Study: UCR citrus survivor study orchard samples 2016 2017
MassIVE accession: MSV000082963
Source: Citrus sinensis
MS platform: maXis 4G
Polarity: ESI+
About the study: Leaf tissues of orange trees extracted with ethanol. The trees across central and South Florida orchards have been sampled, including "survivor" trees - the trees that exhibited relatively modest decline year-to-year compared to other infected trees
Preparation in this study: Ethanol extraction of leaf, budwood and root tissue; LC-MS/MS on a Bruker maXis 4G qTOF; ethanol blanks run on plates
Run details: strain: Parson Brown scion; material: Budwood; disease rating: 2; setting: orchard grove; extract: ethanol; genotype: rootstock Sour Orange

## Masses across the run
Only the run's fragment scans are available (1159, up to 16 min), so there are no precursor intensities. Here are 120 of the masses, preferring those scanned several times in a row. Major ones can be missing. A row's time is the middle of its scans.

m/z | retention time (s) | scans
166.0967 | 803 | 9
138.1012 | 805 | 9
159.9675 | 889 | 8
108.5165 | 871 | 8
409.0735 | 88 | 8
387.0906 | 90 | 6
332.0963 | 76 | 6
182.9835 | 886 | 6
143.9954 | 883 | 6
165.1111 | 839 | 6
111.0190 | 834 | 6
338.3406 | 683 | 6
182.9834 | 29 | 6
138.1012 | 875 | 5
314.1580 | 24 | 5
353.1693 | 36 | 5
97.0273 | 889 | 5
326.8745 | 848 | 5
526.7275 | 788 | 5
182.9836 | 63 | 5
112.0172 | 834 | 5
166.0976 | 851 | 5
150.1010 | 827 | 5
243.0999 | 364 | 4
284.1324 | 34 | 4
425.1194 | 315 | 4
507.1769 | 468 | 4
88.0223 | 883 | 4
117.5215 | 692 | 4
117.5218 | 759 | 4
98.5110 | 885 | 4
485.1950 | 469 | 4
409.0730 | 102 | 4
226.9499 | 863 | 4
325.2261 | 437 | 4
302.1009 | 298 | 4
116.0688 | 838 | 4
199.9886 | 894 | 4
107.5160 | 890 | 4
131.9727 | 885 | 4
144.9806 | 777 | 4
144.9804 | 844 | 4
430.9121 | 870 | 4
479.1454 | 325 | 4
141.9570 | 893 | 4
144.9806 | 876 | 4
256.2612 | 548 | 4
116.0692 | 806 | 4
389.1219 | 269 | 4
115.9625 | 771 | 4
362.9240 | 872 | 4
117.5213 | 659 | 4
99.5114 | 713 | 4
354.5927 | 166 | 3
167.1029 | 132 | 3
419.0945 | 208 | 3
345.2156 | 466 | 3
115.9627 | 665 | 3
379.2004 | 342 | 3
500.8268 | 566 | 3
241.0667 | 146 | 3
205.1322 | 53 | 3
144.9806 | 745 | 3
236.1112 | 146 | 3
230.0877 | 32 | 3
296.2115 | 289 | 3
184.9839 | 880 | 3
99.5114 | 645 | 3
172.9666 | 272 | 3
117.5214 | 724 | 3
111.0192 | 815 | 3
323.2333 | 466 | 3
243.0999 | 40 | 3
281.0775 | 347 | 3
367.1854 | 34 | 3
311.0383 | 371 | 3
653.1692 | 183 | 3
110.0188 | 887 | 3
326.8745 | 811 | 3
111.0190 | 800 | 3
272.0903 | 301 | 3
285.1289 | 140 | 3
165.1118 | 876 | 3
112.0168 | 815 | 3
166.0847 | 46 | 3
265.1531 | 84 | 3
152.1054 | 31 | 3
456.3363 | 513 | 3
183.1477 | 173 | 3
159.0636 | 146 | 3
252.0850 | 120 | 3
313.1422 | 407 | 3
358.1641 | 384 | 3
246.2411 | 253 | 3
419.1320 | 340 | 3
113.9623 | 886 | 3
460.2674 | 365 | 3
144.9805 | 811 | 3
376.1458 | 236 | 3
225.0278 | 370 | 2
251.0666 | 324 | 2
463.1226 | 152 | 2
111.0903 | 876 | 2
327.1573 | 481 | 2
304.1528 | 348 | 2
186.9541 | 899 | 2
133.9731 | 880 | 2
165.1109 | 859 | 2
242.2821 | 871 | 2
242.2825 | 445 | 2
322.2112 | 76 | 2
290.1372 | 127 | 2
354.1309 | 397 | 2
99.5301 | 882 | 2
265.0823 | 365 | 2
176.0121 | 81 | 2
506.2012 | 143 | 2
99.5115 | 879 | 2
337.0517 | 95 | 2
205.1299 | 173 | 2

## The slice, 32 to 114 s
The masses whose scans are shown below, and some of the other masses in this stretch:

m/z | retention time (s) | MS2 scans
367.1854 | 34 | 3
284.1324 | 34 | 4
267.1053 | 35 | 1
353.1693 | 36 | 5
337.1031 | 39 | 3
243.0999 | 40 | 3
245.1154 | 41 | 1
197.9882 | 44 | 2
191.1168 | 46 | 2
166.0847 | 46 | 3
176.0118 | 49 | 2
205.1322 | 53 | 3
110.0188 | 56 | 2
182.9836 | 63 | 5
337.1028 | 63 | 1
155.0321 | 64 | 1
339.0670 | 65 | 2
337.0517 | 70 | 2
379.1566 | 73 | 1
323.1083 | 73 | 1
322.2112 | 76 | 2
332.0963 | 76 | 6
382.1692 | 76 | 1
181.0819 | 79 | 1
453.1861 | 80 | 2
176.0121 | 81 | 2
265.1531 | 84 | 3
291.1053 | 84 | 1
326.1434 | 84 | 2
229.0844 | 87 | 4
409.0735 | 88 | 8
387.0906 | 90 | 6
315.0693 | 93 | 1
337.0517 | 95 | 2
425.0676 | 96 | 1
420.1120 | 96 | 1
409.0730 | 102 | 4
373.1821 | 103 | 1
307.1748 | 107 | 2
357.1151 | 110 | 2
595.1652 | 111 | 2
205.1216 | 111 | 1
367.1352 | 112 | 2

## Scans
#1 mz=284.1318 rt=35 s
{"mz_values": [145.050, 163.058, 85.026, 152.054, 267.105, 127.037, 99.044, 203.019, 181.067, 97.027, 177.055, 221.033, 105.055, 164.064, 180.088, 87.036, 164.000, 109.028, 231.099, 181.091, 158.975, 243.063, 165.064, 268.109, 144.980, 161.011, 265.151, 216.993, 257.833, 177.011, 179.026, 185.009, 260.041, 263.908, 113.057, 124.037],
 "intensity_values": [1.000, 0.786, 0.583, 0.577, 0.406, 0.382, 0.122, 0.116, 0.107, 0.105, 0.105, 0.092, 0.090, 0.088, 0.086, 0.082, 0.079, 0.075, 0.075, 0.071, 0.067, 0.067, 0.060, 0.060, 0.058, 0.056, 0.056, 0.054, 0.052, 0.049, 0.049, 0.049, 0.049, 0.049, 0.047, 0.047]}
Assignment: Tentative composition C10H22NO8+. A better scan would help confirm this.
Peak assignments: 97.027 = C5H5O2+; 99.044 = C5H7O2+; 105.055 = C4H9O3+; 109.028 = C6H5O2+; 145.050 = C6H9O4+; 152.054 = C4H10NO5+; 267.105 = C10H19O8+ loss of NH3

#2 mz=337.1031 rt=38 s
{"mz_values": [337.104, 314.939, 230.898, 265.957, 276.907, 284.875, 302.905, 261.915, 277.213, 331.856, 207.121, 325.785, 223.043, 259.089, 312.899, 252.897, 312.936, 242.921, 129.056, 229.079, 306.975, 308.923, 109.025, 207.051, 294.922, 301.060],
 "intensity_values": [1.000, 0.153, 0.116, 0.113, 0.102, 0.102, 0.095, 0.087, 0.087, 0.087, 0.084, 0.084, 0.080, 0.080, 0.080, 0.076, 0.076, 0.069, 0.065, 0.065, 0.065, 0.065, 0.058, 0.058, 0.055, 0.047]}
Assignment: Tentative composition C18H18NaO5+. This ion alone may not settle the call.

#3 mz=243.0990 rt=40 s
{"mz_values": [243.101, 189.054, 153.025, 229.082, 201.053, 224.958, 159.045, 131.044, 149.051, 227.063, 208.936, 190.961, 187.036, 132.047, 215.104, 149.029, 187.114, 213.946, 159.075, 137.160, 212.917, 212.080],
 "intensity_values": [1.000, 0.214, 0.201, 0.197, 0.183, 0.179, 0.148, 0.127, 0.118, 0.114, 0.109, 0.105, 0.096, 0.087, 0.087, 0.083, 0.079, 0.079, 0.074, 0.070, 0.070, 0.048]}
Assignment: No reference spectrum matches. Formula: undetermined. Losses from the precursor: CO to 215.104, C3H6 to 201.053, C4H8 to 187.036.

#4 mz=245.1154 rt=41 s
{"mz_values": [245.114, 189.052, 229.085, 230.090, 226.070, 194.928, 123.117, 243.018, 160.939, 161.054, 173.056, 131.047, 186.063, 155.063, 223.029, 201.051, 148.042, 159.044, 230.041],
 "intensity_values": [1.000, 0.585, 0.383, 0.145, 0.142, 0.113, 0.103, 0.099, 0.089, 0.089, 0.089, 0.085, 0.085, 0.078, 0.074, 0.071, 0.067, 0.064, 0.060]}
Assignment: Tentative composition C15H17O3+.

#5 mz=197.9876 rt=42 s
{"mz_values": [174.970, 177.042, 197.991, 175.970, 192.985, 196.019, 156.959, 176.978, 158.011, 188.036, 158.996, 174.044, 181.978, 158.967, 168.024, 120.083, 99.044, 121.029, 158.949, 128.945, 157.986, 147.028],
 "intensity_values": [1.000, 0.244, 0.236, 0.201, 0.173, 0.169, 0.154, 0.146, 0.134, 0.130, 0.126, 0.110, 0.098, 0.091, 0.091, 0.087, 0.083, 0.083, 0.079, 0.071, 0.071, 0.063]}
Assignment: Likely inorganic or metal-containing ion. A better scan would help confirm this.

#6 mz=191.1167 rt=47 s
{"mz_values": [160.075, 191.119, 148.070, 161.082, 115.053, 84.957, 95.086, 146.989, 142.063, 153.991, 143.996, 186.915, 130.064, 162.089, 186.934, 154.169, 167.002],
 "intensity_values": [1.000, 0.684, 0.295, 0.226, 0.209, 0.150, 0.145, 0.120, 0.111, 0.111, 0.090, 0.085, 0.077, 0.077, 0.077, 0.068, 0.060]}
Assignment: C11H15N2O+; most likely C11H14N2O as [M+H]+. No structure assigned. A better scan would help confirm this.
Candidates for C11H14N2O [M+H]+, with the chance of each: N-Methylserotonin, CNCCc1c[nH]c2ccc(O)cc12 (22%); Norpsilocin, CNCCc1c[nH]c2cccc(O)c12 (6%); alline, CN1CCC2(O)c3ccccc3NC12 (4%); not listed (68%)
Peak assignments: 95.086 = C7H11+ loss of C4H4N2O; 115.053 = C9H7+ loss of C2H8N2O; 130.064 = C9H8N+ loss of C2H7NO; 160.075 = C10H10NO+ loss of CH5N; 191.119 = C11H15N2O+ (precursor)

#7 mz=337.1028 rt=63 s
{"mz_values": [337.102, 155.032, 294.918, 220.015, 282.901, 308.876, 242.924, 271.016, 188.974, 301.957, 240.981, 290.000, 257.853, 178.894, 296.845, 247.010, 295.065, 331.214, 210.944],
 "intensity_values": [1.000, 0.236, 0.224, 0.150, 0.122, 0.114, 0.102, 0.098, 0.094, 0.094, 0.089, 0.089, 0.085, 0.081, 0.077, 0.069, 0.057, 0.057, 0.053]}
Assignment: Tentative composition C18H18NaO5+. A better scan would help confirm this.

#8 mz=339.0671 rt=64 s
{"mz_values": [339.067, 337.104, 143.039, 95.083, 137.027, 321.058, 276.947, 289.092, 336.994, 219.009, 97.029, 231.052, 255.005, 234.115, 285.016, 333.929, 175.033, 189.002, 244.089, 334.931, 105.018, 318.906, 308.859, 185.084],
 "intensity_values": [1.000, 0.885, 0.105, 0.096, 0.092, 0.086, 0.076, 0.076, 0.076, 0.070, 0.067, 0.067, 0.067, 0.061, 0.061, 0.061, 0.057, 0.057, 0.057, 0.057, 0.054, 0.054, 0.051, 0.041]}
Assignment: Tentative composition C13H16NaO9+. This ion alone may not settle the call.

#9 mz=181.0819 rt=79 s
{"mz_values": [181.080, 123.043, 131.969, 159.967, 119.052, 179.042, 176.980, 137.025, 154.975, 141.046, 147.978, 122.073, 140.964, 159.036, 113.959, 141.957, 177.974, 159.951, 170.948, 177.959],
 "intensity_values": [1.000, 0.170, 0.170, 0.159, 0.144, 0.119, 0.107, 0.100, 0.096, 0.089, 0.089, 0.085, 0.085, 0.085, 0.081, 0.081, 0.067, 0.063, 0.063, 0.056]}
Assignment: Likely inorganic or metal-containing ion. A better scan would help confirm this.

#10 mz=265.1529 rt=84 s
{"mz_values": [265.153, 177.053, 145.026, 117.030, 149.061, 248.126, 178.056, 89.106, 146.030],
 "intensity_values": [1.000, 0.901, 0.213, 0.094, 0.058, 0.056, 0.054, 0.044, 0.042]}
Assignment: Composition C14H21N2O3+; not identified further. A better scan would help confirm this. Some main peaks are unassigned, so the spectrum may be mixed.

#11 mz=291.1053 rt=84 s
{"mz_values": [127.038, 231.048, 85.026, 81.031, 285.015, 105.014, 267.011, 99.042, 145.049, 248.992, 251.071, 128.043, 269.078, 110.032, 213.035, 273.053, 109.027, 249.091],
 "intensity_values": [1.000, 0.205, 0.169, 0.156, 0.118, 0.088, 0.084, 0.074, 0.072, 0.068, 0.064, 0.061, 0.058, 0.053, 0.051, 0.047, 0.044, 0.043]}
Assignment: Tentative composition C12H19O8+. A better scan would help confirm this.
Peak assignments: 109.027 = C6H5O2+; 127.038 = C6H7O3+; 145.049 = C6H9O4+; 231.048 = C9H11O7+ loss of C3H8O

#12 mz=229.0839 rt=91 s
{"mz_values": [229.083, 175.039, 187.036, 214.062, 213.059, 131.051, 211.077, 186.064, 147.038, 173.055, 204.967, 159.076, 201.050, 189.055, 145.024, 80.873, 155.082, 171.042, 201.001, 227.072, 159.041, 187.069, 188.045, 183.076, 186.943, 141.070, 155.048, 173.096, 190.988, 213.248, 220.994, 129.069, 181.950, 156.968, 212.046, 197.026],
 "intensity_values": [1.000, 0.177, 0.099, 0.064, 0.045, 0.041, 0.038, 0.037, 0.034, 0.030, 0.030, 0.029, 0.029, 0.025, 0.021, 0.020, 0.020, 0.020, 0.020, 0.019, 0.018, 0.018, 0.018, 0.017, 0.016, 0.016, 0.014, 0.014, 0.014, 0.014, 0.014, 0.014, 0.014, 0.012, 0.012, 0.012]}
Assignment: Composition C14H13O3+; not identified further. A better scan would help confirm this.

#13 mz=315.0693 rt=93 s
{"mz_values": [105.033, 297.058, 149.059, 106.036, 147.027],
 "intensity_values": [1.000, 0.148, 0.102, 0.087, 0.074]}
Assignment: Tentatively 2-benzoyloxy-3,4,5-trihydroxyhexanedioic acid, O=C(OC(C(=O)O)C(O)C(O)C(O)C(=O)O)c1ccccc1 (C13H14O9, [M+H]+).
Candidates for C13H14O9 [M+H]+, with the chance of each: 2-benzoyloxy-3,4,5-trihydroxyhexanedioic acid, O=C(OC(C(=O)O)C(O)C(O)C(O)C(=O)O)c1ccccc1 (62%); not listed (38%)
Peak assignments: 105.033 = C7H5O+; 147.027 = C5H7O5+; 149.059 = C9H9O2+; 297.058 = C13H13O8+ loss of H2O

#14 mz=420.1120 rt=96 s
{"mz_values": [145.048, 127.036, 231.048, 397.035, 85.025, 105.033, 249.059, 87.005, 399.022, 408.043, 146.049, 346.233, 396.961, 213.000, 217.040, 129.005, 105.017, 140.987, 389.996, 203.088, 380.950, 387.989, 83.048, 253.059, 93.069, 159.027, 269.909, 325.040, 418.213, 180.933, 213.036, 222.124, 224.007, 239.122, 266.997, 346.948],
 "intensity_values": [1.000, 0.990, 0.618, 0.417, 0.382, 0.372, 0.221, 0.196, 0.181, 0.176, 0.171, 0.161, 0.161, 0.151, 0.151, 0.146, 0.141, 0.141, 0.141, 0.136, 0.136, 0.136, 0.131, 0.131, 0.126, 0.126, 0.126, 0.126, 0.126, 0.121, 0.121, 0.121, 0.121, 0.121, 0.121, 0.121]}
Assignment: Tentative composition C16H22NO12+. A better scan would help confirm this. Some main peaks are unassigned, so the spectrum may be mixed.

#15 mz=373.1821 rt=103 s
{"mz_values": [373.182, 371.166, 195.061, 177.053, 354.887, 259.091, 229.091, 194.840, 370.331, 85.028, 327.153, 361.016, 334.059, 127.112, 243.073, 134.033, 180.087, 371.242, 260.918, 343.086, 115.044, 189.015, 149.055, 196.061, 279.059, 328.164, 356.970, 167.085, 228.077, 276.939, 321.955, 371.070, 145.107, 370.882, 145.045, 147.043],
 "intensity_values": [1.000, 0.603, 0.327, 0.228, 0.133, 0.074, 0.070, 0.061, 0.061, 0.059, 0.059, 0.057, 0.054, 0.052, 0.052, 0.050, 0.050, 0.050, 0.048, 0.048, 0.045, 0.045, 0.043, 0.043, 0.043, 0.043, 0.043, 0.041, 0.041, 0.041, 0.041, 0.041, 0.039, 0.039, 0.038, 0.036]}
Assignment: Tentative composition C16H30NaO8+. This ion alone may not settle the call.

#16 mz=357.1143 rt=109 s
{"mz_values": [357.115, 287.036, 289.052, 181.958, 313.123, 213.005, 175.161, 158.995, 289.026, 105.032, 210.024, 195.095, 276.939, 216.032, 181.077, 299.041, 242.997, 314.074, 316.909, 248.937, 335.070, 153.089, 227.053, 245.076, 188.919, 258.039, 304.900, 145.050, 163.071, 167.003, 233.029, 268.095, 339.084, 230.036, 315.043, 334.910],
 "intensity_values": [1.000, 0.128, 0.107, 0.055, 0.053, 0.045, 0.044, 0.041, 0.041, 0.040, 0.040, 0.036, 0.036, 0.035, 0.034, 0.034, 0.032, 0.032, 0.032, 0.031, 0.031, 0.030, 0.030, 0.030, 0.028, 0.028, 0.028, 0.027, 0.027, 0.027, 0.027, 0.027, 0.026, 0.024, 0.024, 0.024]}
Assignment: Tentative composition C16H21O9+. A better scan would help confirm this.

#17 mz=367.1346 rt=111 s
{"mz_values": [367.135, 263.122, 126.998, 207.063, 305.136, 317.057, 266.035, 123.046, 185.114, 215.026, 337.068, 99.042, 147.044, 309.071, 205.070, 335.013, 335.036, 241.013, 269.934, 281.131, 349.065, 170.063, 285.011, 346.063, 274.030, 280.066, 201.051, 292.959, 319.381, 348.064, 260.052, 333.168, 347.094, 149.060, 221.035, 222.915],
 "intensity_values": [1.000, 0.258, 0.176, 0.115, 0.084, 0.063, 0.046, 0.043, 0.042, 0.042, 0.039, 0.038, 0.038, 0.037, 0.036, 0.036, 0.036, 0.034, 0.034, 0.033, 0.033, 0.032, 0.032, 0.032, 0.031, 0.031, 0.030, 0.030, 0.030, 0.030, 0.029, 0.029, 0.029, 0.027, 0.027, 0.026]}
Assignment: Tentative composition C16H24NaO8+. A better scan would help confirm this.

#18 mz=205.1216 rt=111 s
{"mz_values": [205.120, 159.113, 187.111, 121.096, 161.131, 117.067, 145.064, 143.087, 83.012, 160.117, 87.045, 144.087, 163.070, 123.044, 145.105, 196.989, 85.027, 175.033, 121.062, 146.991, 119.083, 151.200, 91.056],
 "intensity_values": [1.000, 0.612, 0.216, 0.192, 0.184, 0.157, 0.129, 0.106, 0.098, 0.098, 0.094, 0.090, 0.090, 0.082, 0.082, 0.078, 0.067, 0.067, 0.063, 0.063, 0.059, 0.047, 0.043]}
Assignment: Composition C13H17O2+; not identified further.

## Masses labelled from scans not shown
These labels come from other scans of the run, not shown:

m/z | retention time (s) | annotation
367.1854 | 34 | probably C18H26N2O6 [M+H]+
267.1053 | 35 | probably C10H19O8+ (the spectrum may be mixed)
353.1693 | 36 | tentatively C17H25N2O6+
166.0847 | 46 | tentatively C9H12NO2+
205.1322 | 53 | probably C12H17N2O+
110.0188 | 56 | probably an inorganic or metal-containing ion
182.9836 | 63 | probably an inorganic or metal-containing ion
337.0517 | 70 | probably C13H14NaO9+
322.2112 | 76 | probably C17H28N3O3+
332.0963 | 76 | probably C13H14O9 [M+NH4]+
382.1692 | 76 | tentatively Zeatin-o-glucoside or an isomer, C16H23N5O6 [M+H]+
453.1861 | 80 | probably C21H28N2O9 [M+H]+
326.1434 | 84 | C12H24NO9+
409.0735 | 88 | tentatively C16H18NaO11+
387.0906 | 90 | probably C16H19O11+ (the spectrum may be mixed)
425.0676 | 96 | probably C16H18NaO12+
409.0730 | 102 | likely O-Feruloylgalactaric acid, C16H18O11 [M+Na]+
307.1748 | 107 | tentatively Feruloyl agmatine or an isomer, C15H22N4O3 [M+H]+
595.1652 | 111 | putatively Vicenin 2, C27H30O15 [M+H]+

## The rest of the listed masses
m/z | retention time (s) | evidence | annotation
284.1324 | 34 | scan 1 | tentatively C10H22NO8+
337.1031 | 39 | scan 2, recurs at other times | tentatively C18H18NaO5+ (perhaps background, or a peak's tail)
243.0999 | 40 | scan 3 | unknown
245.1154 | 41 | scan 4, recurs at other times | tentatively C15H17O3+ (perhaps background, or a peak's tail)
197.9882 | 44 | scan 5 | probably an inorganic or metal-containing ion
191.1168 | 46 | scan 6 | probably C11H14N2O [M+H]+
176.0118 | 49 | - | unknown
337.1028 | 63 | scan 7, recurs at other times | tentatively C18H18NaO5+ (perhaps background, or a peak's tail)
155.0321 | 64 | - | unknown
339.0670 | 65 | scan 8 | tentatively C13H16NaO9+
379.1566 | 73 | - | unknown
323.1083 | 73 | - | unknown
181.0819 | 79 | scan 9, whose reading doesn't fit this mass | unknown
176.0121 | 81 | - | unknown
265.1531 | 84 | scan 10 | probably C14H21N2O3+ (the spectrum may be mixed)
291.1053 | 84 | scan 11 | tentatively C12H19O8+
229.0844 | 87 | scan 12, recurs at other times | probably C14H13O3+ (perhaps background, or a peak's tail)
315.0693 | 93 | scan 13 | tentatively 2-benzoyloxy-3,4,5-trihydroxyhexanedioic acid, C13H14O9 [M+H]+
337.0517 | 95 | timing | probably [M+Na]+ of the molecule that gives 315.0693 (C13H14O9)
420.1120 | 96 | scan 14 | tentatively C16H22NO12+ (the spectrum may be mixed)
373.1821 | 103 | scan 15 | tentatively C16H30NaO8+
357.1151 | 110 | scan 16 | tentatively C16H21O9+
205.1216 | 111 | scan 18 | probably C13H17O2+
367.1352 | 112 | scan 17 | tentatively C16H24NaO8+

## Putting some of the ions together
- At 93 s, 2 masses probably come from one molecule, tentatively 2-benzoyloxy-3,4,5-trihydroxyhexanedioic acid (C13H14O9): 315.0693 [M+H]+ and 337.0517 [M+Na]+.